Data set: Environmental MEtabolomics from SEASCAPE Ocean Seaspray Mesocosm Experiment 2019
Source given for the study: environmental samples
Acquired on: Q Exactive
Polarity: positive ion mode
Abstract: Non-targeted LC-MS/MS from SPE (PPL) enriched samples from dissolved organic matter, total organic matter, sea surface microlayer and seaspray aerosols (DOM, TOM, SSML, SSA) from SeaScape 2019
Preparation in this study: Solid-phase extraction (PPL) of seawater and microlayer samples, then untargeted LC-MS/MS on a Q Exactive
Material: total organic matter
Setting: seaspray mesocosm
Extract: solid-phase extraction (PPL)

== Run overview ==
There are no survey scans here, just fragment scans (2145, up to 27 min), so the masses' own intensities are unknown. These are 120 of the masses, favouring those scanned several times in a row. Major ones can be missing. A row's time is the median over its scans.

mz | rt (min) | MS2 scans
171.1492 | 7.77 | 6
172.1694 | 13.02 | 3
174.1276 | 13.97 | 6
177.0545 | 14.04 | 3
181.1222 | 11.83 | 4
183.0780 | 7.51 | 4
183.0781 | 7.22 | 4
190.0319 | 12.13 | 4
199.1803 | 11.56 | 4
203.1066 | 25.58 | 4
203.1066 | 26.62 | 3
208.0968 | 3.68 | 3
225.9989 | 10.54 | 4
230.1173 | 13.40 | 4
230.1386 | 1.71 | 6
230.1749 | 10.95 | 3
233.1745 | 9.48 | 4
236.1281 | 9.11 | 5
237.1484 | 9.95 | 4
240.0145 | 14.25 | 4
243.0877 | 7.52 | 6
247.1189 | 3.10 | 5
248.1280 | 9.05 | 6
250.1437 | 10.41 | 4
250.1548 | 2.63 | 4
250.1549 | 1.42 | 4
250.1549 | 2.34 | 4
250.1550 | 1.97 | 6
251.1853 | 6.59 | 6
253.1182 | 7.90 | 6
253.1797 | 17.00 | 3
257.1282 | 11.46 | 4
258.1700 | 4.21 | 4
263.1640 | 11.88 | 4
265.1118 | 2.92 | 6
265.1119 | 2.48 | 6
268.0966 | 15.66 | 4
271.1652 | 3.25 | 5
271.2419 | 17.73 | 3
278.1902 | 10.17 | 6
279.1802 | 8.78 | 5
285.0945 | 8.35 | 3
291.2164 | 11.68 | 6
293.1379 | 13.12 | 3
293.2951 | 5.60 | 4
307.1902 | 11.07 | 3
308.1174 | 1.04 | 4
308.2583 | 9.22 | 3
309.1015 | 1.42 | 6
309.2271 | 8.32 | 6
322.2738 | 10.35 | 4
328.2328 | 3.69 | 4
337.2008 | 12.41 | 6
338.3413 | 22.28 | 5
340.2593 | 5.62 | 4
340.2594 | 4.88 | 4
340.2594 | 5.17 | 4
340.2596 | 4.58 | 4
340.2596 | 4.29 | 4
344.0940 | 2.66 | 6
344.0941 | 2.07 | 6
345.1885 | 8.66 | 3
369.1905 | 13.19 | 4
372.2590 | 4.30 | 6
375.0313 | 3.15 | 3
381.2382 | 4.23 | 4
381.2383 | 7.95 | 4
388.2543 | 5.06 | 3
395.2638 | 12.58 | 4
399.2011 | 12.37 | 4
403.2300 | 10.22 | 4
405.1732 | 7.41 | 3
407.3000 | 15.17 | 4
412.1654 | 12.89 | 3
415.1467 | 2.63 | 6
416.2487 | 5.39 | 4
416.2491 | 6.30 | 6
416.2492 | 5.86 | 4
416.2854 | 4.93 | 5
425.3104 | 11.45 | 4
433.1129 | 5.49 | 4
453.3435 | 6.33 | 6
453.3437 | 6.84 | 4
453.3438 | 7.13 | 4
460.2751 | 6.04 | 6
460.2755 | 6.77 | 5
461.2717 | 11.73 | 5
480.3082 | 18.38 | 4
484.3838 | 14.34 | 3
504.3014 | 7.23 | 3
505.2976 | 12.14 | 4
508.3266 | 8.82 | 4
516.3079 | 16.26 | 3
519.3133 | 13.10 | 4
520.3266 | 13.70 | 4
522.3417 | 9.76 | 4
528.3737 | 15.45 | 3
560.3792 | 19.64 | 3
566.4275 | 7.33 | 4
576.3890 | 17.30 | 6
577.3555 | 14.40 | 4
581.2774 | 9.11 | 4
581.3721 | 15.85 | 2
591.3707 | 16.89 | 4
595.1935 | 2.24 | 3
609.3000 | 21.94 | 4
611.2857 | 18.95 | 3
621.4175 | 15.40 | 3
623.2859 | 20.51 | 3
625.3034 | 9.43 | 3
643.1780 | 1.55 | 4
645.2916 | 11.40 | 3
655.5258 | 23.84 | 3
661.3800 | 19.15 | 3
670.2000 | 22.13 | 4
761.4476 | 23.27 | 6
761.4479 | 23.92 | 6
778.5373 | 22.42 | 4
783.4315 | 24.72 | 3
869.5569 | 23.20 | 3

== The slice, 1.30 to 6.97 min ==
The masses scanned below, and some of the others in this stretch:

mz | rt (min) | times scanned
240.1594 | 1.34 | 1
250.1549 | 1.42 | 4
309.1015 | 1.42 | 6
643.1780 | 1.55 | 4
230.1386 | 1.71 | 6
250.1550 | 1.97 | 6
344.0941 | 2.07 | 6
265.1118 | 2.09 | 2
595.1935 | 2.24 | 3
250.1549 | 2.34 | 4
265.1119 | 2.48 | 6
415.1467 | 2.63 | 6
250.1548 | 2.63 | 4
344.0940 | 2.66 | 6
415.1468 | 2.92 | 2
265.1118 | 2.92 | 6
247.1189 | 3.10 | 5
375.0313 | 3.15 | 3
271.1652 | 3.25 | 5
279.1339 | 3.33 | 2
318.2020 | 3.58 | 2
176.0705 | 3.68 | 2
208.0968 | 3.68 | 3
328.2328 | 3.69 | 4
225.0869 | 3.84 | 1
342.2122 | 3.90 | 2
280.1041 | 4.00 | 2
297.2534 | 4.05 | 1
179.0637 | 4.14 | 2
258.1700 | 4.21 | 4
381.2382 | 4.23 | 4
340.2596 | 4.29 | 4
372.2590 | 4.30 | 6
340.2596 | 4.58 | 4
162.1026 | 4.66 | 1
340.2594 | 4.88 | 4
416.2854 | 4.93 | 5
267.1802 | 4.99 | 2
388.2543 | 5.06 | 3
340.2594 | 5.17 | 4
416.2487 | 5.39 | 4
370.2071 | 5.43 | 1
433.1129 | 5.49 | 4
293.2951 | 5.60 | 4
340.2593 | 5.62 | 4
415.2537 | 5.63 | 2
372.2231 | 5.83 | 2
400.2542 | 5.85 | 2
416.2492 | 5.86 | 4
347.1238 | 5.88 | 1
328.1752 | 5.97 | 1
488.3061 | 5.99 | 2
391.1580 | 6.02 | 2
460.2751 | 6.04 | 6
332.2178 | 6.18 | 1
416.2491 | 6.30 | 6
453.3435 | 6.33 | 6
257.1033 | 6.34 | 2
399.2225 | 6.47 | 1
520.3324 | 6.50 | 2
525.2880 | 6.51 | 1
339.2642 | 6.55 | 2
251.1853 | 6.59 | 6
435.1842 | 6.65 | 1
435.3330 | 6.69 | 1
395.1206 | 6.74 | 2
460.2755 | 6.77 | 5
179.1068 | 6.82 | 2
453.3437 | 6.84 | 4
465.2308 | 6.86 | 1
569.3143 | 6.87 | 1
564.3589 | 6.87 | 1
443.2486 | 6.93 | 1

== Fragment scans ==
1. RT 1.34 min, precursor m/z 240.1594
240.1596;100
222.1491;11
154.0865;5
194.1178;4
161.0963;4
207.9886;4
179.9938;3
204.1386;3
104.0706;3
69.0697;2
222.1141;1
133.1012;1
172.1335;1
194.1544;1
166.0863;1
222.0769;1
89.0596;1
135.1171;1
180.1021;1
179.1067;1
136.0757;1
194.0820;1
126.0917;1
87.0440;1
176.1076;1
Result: Ion formula C13H22NO3+; adduct and structure open. (p = 0.99).
Assigned peaks:
  69.0697: C5H9+
  87.0440: C4H7O2+
  104.0706: C4H10NO2+
  126.0917: C7H12NO+
  133.1012: C10H13+
  135.1171: C10H15+
  136.0757: C8H10NO+
  154.0865: C8H12NO2+ (C5H10O lost)
  161.0963: C11H13O+
  166.0863: C9H12NO2+ (C4H10O lost)
  172.1335: C9H18NO2+ (C4H4O lost)
  176.1076: C11H14NO+
  179.1067: C11H15O2+ (C2H7NO lost)
  180.1021: C10H14NO2+ (C3H8O lost)
  194.1178: C11H16NO2+ (C2H6O lost)
  194.1544: C12H20NO+ (CH2O2 lost)
  204.1386: C13H18NO+ (2 H2O lost)
  222.1491: C13H20NO2+ (H2O lost)
  240.1596: C13H22NO3+ (precursor)

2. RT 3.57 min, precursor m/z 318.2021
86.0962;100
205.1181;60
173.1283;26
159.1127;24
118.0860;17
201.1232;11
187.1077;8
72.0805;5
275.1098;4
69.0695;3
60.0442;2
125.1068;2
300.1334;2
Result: Ion C14H28N3O5+, likely [M+H]+ of C14H27N3O5; structure open. (p = 1.00).
Chance of each structure for C14H27N3O5 [M+H]+:
  Ile-Ser-Val, CCC(C)C(N)C(=O)NC(CO)C(=O)NC(C(=O)O)C(C)C, p=44%
  other, p=56%
Assigned peaks:
  72.0805: C4H10N+
  86.0962: C5H12N+
  118.0860: C5H12NO2+
  159.1127: C7H15N2O2+
  173.1283: C8H17N2O2+
  187.1077: C8H15N2O3+
  201.1232: C9H17N2O3+
  205.1181: C8H17N2O4+

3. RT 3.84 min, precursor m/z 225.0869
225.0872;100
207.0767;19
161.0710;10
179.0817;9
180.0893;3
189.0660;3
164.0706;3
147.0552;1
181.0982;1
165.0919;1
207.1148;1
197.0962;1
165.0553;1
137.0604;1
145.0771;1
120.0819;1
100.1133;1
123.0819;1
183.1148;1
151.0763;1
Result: Ion C10H13N2O4+, likely [M+H]+ of C10H12N2O4; structure open. (p = 0.92).
Chance of each structure for C10H12N2O4 [M+H]+:
  3-[5-(2-carboxyethyl)pyrazin-2-yl]propanoic acid, O=C(O)CCc1cnc(CCC(=O)O)cn1, p=23%
  other, p=77%
Assigned peaks:
  147.0552: C8H7N2O+ (C2H6O3 lost)
  161.0710: C9H9N2O+ (CH2O2 + H2O lost)
  164.0706: C9H10NO2+ (CH3NO2 lost)
  179.0817: C9H11N2O2+ (CH2O2 lost)
  180.0893: C9H12N2O2+•
  189.0660: C10H9N2O2+ (2 H2O lost)
  207.0767: C10H11N2O3+ (H2O lost)
  225.0872: C10H13N2O4+ (precursor)

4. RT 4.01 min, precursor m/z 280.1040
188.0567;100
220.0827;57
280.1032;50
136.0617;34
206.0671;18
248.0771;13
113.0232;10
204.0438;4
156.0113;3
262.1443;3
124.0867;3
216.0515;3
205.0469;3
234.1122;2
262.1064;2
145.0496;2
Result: Ion C11H14N5O4+, likely [M+H]+ of C11H13N5O4; structure open. (p = 0.96).
Chance of each structure for C11H13N5O4 [M+H]+:
  COC(=O)CC(Nc1ncnc2nc[nH]c12)C(=O)OC (in silico), p=17%
  other, p=83%
Assigned peaks:
  113.0232: C5H5O3+
  136.0617: C5H6N5+
  188.0567: C8H6N5O+ (C3H8O3 lost)
  206.0671: C8H8N5O2+ (C3H6O2 lost)
  220.0827: C9H10N5O2+ (C2H4O2 lost)
  248.0771: C10H10N5O3+ (CH4O lost)
  280.1032: C11H14N5O4+ (precursor)

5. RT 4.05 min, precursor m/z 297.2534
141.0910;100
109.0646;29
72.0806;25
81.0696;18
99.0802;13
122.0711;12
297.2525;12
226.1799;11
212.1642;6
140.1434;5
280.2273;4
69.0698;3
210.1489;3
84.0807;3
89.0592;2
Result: Ion formula C17H33N2O2+; adduct and structure open. (p = 0.97).
Assigned peaks:
  72.0806: C4H10N+
  81.0696: C6H9+
  99.0802: C6H11O+
  109.0646: C7H9O+
  140.1434: C9H18N+
  141.0910: C8H13O2+
  212.1642: C12H22NO2+ (C5H11N lost)
  226.1799: C13H24NO2+ (C4H9N lost)
  280.2273: C17H30NO2+ (NH3 lost)
  297.2525: C17H33N2O2+ (precursor)

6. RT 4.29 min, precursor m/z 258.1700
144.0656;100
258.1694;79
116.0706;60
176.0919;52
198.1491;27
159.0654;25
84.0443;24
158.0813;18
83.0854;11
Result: Ion formula C13H24NO4+; adduct and structure open. (p = 0.99).
Assigned peaks:
  83.0854: C6H11+
  84.0443: C4H6NO+
  116.0706: C5H10NO2+
  144.0656: C6H10NO3+
  158.0813: C7H12NO3+
  159.0654: C7H11O4+ (C6H13N lost)
  176.0919: C7H14NO4+ (C6H10 lost)
  198.1491: C11H20NO2+ (C2H4O2 lost)
  258.1694: C13H24NO4+ (precursor)

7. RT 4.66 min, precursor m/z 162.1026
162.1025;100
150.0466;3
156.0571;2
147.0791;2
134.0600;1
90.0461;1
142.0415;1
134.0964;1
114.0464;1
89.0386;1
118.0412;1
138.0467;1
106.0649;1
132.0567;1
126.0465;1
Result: By mass alone: 134.0964 C9H12N+, 106.0649 C7H8N+, 89.0386 C7H5+.

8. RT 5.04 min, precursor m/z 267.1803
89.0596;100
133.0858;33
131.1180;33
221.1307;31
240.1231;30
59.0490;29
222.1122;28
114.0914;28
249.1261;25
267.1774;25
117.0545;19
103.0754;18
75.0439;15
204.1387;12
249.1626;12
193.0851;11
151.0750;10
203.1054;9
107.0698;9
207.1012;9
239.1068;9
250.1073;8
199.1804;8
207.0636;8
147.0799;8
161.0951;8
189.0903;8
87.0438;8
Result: Ion C12H27O6+, likely [M+H]+ of C12H26O6; structure open. (p = 0.92). Likely class: Organooxygen compounds.
Assigned peaks:
  59.0490: C3H7O+
  75.0439: C3H7O2+
  87.0438: C4H7O2+
  89.0596: C4H9O2+
  103.0754: C5H11O2+
  107.0698: C4H11O3+
  117.0545: C5H9O3+
  133.0858: C6H13O3+
  151.0750: C9H11O2+
  267.1774: C12H27O6+ (precursor)

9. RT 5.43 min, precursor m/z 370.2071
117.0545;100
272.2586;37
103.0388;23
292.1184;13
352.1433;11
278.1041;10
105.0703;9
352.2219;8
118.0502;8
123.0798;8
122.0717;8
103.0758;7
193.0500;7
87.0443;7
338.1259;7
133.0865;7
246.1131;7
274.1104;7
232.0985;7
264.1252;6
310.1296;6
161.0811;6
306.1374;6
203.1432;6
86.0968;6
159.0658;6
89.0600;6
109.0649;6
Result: Ion C15H32NO9+, likely [M+NH4]+ of C15H28O9; structure open. (p = 0.90). Likely class: Carboxylic acids and derivatives.
Assigned peaks:
  87.0443: C4H7O2+
  89.0600: C4H9O2+
  103.0388: C4H7O3+
  103.0758: C5H11O2+
  105.0703: C8H9+
  109.0649: C7H9O+
  117.0545: C5H9O3+
  123.0798: C8H11O+
  133.0865: C6H13O3+
  159.0658: C7H11O4+
  161.0811: C7H13O4+
  193.0500: C10H9O4+
  203.1432: C14H19O+

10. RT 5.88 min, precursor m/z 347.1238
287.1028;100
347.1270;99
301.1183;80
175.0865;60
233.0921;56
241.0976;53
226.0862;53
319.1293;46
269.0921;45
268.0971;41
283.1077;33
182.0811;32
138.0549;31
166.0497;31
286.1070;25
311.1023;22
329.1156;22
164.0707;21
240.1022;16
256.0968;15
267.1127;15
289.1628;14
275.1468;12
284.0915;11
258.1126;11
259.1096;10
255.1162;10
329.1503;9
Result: Ion C17H19N2O6+, likely [M+H]+ of C17H18N2O6; structure open. (p = 0.76).
Assigned peaks:
  138.0549: C7H8NO2+
  164.0707: C9H10NO2+
  166.0497: C8H8NO3+
  175.0865: C10H11N2O+
  182.0811: C9H12NO3+
  226.0862: C14H12NO2+
  233.0921: C12H13N2O3+
  240.1022: C15H14NO2+
  241.0976: C14H13N2O2+
  256.0968: C15H14NO3+ (C2H5NO3 lost)
  258.1126: C15H16NO3+ (C2H3NO3 lost)
  267.1127: C16H15N2O2+ (CH4O4 lost)
  268.0971: C16H14NO3+ (CH5NO3 lost)
  269.0921: C15H13N2O3+ (C2H6O3 lost)
  283.1077: C16H15N2O3+ (CH2O2 + H2O lost)
  284.0915: C16H14NO4+ (CH5NO2 lost)
  286.1070: C16H16NO4+ (CH3NO2 lost)
  287.1028: C15H15N2O4+ (C2H4O2 lost)
  301.1183: C16H17N2O4+ (CH2O2 lost)
  311.1023: C17H15N2O4+ (2 H2O lost)
  319.1293: C16H19N2O5+ (CO lost)
  347.1270: C17H19N2O6+ (precursor)

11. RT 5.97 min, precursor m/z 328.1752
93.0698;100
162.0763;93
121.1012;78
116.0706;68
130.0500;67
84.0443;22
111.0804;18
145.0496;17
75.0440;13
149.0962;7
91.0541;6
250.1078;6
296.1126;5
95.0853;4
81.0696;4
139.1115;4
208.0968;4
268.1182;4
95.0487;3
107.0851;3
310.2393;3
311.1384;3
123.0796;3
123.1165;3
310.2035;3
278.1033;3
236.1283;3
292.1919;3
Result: Level 3: related to the [M+H]+ ion of a known compound, CC(=CCNC(CCC(=O)O)C(=O)O)CCC=C(C)C(=O)O, with +CH2 (+14.0157 Da). (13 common, 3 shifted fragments) Ion C16H26NO6+, neutral C16H25NO6. Most simply one more CH2 (methylated form or homolog), position undetermined.
Assigned peaks:
  75.0440: C3H7O2+
  81.0696: C6H9+
  84.0443: C4H6NO+
  91.0541: C7H7+
  93.0698: C7H9+
  95.0487: C6H7O+
  95.0853: C7H11+
  107.0851: C8H11+
  111.0804: C7H11O+
  116.0706: C5H10NO2+
  121.1012: C9H13+
  123.0796: C8H11O+
  123.1165: C9H15+
  130.0500: C5H8NO3+
  139.1115: C9H15O+
  149.0962: C10H13O+
  162.0763: C6H12NO4+

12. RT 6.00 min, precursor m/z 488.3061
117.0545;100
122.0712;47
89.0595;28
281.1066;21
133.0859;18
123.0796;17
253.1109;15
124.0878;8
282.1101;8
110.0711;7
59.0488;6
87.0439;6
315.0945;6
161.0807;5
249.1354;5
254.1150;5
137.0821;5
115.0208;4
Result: Tentative composition C21H46NO11+. This spectrum alone may not be enough to confirm it. (p = 0.70).
Assigned peaks:
  59.0488: C3H7O+
  87.0439: C4H7O2+
  89.0595: C4H9O2+
  117.0545: C5H9O3+
  123.0796: C8H11O+
  133.0859: C6H13O3+
  161.0807: C7H13O4+

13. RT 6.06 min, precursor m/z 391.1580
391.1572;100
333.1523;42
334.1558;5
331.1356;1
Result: Ion C15H28NaO10+, likely [M+Na]+ of C15H28O10; structure open. (p = 0.97).
Chance of each structure for C15H28O10 [M+Na]+:
  COC(=O)COCCOCCOCCOCCOCCOCC(=O)O, p=43%
  other, p=57%
Assigned peaks:
  333.1523: C13H26NaO8+ (C2H2O2 lost)
  391.1572: C15H28NaO10+ (precursor)

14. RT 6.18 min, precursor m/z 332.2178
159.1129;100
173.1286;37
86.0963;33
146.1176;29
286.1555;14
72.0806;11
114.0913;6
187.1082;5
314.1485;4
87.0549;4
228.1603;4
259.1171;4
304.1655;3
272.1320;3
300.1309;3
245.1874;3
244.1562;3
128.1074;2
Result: Tentative formulas, best first: C15H30N3O5+, score 0.68. The first would be C15H29N3O5 as [M+H]+. Assuming C15H30N3O5+: fragment formulas: 187.1082 C8H15N2O3+, 173.1286 C8H17N2O2+, 159.1129 C7H15N2O2+, 146.1176 C7H16NO2+, 114.0913 C6H12NO+, 87.0549 C3H7N2O+, 86.0963 C5H12N+, 72.0806 C4H10N+.

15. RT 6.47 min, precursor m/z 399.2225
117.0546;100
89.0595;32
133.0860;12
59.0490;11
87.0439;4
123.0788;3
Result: Tentatively COC(=O)COCCOCCOCCOCCOCCOCCOCCO (C17H34O10, [M+H]+). (p = 0.59).
Chance of each structure for C17H34O10 [M+H]+:
  COC(=O)COCCOCCOCCOCCOCCOCCOCCO, p=59%
  O=C(O)CCOCCOCCOCCOCCOCCOCCOCCO, p=5%
  other, p=36%
Assigned peaks:
  59.0490: C3H7O+
  87.0439: C4H7O2+
  89.0595: C4H9O2+
  117.0546: C5H9O3+
  133.0860: C6H13O3+

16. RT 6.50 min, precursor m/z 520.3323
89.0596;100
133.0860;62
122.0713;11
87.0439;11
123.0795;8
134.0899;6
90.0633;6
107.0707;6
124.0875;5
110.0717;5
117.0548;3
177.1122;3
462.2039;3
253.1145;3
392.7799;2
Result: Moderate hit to undecaethylene glycol, OCCOCCOCCOCCOCCOCCOCCOCCOCCOCCOCCO; C22H46O12 as [M+NH4]+. The formula is firmer than the structure. Class: Organic oxygen compounds > Organooxygen compounds.
Assigned peaks:
  87.0439: C4H7O2+
  89.0596: C4H9O2+
  133.0860: C6H13O3+
  177.1122: C8H17O4+

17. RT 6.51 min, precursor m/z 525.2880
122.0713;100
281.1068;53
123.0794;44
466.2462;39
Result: Elutes with scan 16, and the two masses fit one molecule, C22H46O12, as [M+NH4]+ there and [M+Na]+ here. The ion is then C22H46NaO12+.

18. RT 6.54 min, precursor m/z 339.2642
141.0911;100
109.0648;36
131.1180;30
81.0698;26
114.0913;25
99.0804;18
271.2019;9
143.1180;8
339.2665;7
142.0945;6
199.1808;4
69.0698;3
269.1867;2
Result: Ion C19H35N2O3+, likely [M+H]+ of C19H34N2O3; structure open. (p = 0.85).
Assigned peaks:
  81.0698: C6H9+
  99.0804: C6H11O+
  109.0648: C7H9O+
  114.0913: C6H12NO+
  131.1180: C6H15N2O+
  141.0911: C8H13O2+
  143.1180: C7H15N2O+
  271.2019: C14H27N2O3+ (C5H8 lost)
  339.2665: C19H35N2O3+ (precursor)

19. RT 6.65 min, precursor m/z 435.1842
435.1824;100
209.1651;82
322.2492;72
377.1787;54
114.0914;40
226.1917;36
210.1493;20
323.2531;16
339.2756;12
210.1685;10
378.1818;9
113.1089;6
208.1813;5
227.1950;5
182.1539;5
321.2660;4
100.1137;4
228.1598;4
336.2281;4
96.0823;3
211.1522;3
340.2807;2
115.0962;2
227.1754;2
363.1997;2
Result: Tentative composition C17H32NaO11+. Another ion of the same compound would help confirm this. Some main peaks are unassigned, so the spectrum may be mixed.

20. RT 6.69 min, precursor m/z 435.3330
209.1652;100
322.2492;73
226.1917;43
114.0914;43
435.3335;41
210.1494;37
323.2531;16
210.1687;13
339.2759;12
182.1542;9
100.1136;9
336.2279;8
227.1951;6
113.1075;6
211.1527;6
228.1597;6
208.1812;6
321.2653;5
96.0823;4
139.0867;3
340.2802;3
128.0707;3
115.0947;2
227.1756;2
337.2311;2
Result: Tentative composition C24H43N4O3+. (p = 0.57).
Assigned peaks:
  113.1075: C6H13N2+
  114.0914: C6H12NO+
  182.1542: C11H20NO+
  208.1812: C12H22N3+
  209.1652: C12H21N2O+
  210.1494: C12H20NO2+
  226.1917: C12H24N3O+
  228.1597: C12H22NO3+
  321.2653: C18H33N4O+
  322.2492: C18H32N3O2+
  336.2279: C18H30N3O3+ (C6H13N lost)
  339.2759: C18H35N4O2+ (C6H8O lost)
  435.3335: C24H43N4O3+ (precursor)

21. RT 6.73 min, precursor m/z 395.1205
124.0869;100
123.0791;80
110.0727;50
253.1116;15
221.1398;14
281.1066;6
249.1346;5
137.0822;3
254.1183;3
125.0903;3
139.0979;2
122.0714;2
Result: By mass alone: 124.0869 C6H10N3+. Tentative formulas, best first: C17H23N4O3S2+, score 0.50.

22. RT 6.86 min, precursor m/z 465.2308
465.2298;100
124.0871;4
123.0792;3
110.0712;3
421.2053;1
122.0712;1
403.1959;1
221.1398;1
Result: Ion formula C19H38NaO11+; adduct and structure open. Another ion of the same compound would help confirm this.

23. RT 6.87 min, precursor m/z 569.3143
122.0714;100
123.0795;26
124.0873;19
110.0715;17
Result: Ion formula C24H50NaO13+; adduct and structure open. Another ion of the same compound would help confirm this.

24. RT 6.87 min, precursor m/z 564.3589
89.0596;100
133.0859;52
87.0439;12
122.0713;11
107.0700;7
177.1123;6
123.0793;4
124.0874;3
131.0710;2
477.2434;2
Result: C24H50O13, [M+NH4]+: dodecaethylene glycol or an isomer (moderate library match). OCCOCCOCCOCCOCCOCCOCCOCCOCCOCCOCCOCCO.
Assigned peaks:
  87.0439: C4H7O2+
  89.0596: C4H9O2+
  131.0710: C6H11O3+
  133.0859: C6H13O3+
  177.1123: C8H17O4+

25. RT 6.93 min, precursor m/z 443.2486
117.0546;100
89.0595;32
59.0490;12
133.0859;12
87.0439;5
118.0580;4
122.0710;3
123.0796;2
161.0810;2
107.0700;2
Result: Ion C19H39O11+, likely [M+H]+ of C19H38O11; structure open. (p = 0.98). Likely class: Carboxylic acids and derivatives.
Chance of each structure for C19H38O11 [M+H]+:
  COC(=O)COCCOCCOCCOCCOCCOCCOCCOCCO, p=43%
  O=C(O)CCOCCOCCOCCOCCOCCOCCOCCOCCO, p=10%
  other, p=47%
Assigned peaks:
  59.0490: C3H7O+
  87.0439: C4H7O2+
  89.0595: C4H9O2+
  117.0546: C5H9O3+
  133.0859: C6H13O3+

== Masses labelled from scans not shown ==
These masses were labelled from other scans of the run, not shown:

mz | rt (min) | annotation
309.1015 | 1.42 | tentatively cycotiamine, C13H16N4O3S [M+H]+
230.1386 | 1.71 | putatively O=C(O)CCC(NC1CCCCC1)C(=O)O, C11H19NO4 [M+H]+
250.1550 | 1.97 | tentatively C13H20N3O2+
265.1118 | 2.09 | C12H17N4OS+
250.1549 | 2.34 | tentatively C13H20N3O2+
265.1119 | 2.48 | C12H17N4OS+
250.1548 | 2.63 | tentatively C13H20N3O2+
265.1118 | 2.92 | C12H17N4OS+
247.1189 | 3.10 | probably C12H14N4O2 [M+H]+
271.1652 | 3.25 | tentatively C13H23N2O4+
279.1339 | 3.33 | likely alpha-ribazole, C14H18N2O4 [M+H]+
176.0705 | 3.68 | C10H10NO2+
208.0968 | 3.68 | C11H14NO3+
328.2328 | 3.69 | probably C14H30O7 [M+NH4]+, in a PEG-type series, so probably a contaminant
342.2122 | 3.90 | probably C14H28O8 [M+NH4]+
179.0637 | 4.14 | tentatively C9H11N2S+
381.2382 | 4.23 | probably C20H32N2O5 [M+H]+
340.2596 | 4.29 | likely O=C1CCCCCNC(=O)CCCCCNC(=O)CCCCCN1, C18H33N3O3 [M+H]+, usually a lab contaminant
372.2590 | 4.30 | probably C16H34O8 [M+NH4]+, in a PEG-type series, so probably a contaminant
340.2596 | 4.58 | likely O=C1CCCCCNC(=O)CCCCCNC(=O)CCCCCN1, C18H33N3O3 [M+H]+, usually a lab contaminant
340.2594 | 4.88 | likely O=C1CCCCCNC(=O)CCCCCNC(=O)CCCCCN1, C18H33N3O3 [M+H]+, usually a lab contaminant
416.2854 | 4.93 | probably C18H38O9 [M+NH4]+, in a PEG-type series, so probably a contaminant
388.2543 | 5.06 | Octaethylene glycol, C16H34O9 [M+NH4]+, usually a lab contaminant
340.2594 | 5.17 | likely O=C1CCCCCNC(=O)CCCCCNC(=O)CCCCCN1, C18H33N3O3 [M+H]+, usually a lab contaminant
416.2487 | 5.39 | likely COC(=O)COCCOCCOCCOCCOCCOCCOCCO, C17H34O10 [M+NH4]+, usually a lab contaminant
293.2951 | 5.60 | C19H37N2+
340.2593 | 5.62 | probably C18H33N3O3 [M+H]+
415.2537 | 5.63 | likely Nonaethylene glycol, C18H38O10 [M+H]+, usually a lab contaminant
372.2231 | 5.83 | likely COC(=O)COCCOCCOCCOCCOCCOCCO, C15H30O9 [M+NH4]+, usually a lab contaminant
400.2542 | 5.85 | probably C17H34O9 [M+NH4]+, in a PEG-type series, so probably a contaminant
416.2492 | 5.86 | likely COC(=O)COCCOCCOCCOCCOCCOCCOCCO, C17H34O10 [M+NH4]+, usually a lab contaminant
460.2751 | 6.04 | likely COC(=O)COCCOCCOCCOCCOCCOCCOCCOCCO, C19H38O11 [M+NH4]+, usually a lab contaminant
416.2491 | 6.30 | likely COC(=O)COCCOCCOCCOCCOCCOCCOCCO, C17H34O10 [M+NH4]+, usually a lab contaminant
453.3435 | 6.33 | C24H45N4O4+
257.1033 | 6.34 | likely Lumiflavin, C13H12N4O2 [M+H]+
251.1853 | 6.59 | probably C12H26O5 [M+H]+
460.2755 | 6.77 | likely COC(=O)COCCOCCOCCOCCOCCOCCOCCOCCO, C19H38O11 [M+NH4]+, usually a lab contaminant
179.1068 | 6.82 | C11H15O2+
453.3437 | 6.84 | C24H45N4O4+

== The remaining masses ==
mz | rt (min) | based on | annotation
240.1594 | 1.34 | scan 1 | C13H22NO3+
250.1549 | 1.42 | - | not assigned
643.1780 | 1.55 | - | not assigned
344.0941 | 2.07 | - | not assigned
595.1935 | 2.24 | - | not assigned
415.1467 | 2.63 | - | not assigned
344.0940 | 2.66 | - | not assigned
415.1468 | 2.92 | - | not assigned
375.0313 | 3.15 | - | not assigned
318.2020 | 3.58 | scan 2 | probably C14H27N3O5 [M+H]+
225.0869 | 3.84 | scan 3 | probably C10H12N2O4 [M+H]+
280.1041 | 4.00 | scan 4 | probably C11H13N5O4 [M+H]+
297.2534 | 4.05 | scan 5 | C17H33N2O2+
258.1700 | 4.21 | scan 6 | C13H24NO4+
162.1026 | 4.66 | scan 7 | not assigned
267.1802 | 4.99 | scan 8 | probably C12H26O6 [M+H]+
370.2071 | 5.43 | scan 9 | probably C15H28O9 [M+NH4]+
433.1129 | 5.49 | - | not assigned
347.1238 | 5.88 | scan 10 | probably C17H18N2O6 [M+H]+
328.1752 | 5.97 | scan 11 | probably C16H25NO6 [M+H]+
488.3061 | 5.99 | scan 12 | tentatively C21H46NO11+, in a PEG-type series, so probably a contaminant
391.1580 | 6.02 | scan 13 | probably C15H28O10 [M+Na]+, in a PEG-type series, so probably a contaminant
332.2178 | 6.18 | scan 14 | not assigned
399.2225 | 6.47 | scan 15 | tentatively COC(=O)COCCOCCOCCOCCOCCOCCOCCO, C17H34O10 [M+H]+, usually a lab contaminant
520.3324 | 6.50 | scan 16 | tentatively undecaethylene glycol or an isomer, C22H46O12 [M+NH4]+, usually a lab contaminant
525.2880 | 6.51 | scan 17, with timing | probably [M+Na]+ of the molecule that gives 520.3324 (tentatively undecaethylene glycol or an isomer), usually a lab contaminant
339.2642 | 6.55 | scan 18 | probably C19H34N2O3 [M+H]+
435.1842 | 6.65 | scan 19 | tentatively C17H32NaO11+ (the spectrum may be mixed), in a PEG-type series, so probably a contaminant
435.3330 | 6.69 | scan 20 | tentatively C24H43N4O3+
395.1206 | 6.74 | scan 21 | not assigned
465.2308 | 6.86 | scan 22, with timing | probably [M+Na]+ of the molecule that gives 443.2486 (C19H38O11), in a PEG-type series, so probably a contaminant
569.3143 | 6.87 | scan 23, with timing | probably [M+Na]+ of the molecule that gives 564.3589 (tentatively dodecaethylene glycol or an isomer), usually a lab contaminant
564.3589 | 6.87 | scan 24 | tentatively dodecaethylene glycol or an isomer, C24H50O13 [M+NH4]+, usually a lab contaminant
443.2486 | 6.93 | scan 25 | probably C19H38O11 [M+H]+, in a PEG-type series, so probably a contaminant

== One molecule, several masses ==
- At 6.50 min, 2 masses probably come from one molecule, tentatively undecaethylene glycol or an isomer (C22H46O12), usually a lab contaminant: 520.3324 [M+NH4]+ and 525.2880 [M+Na]+.
- At 6.87 min, 2 masses probably come from one molecule, tentatively dodecaethylene glycol or an isomer (C24H50O13), usually a lab contaminant: 564.3589 [M+NH4]+ and 569.3143 [M+Na]+.
- At 6.93 min, 2 masses probably come from one molecule, C19H38O11, in a PEG-type series, so probably a contaminant: 443.2486 [M+H]+ and 465.2308 [M+Na]+.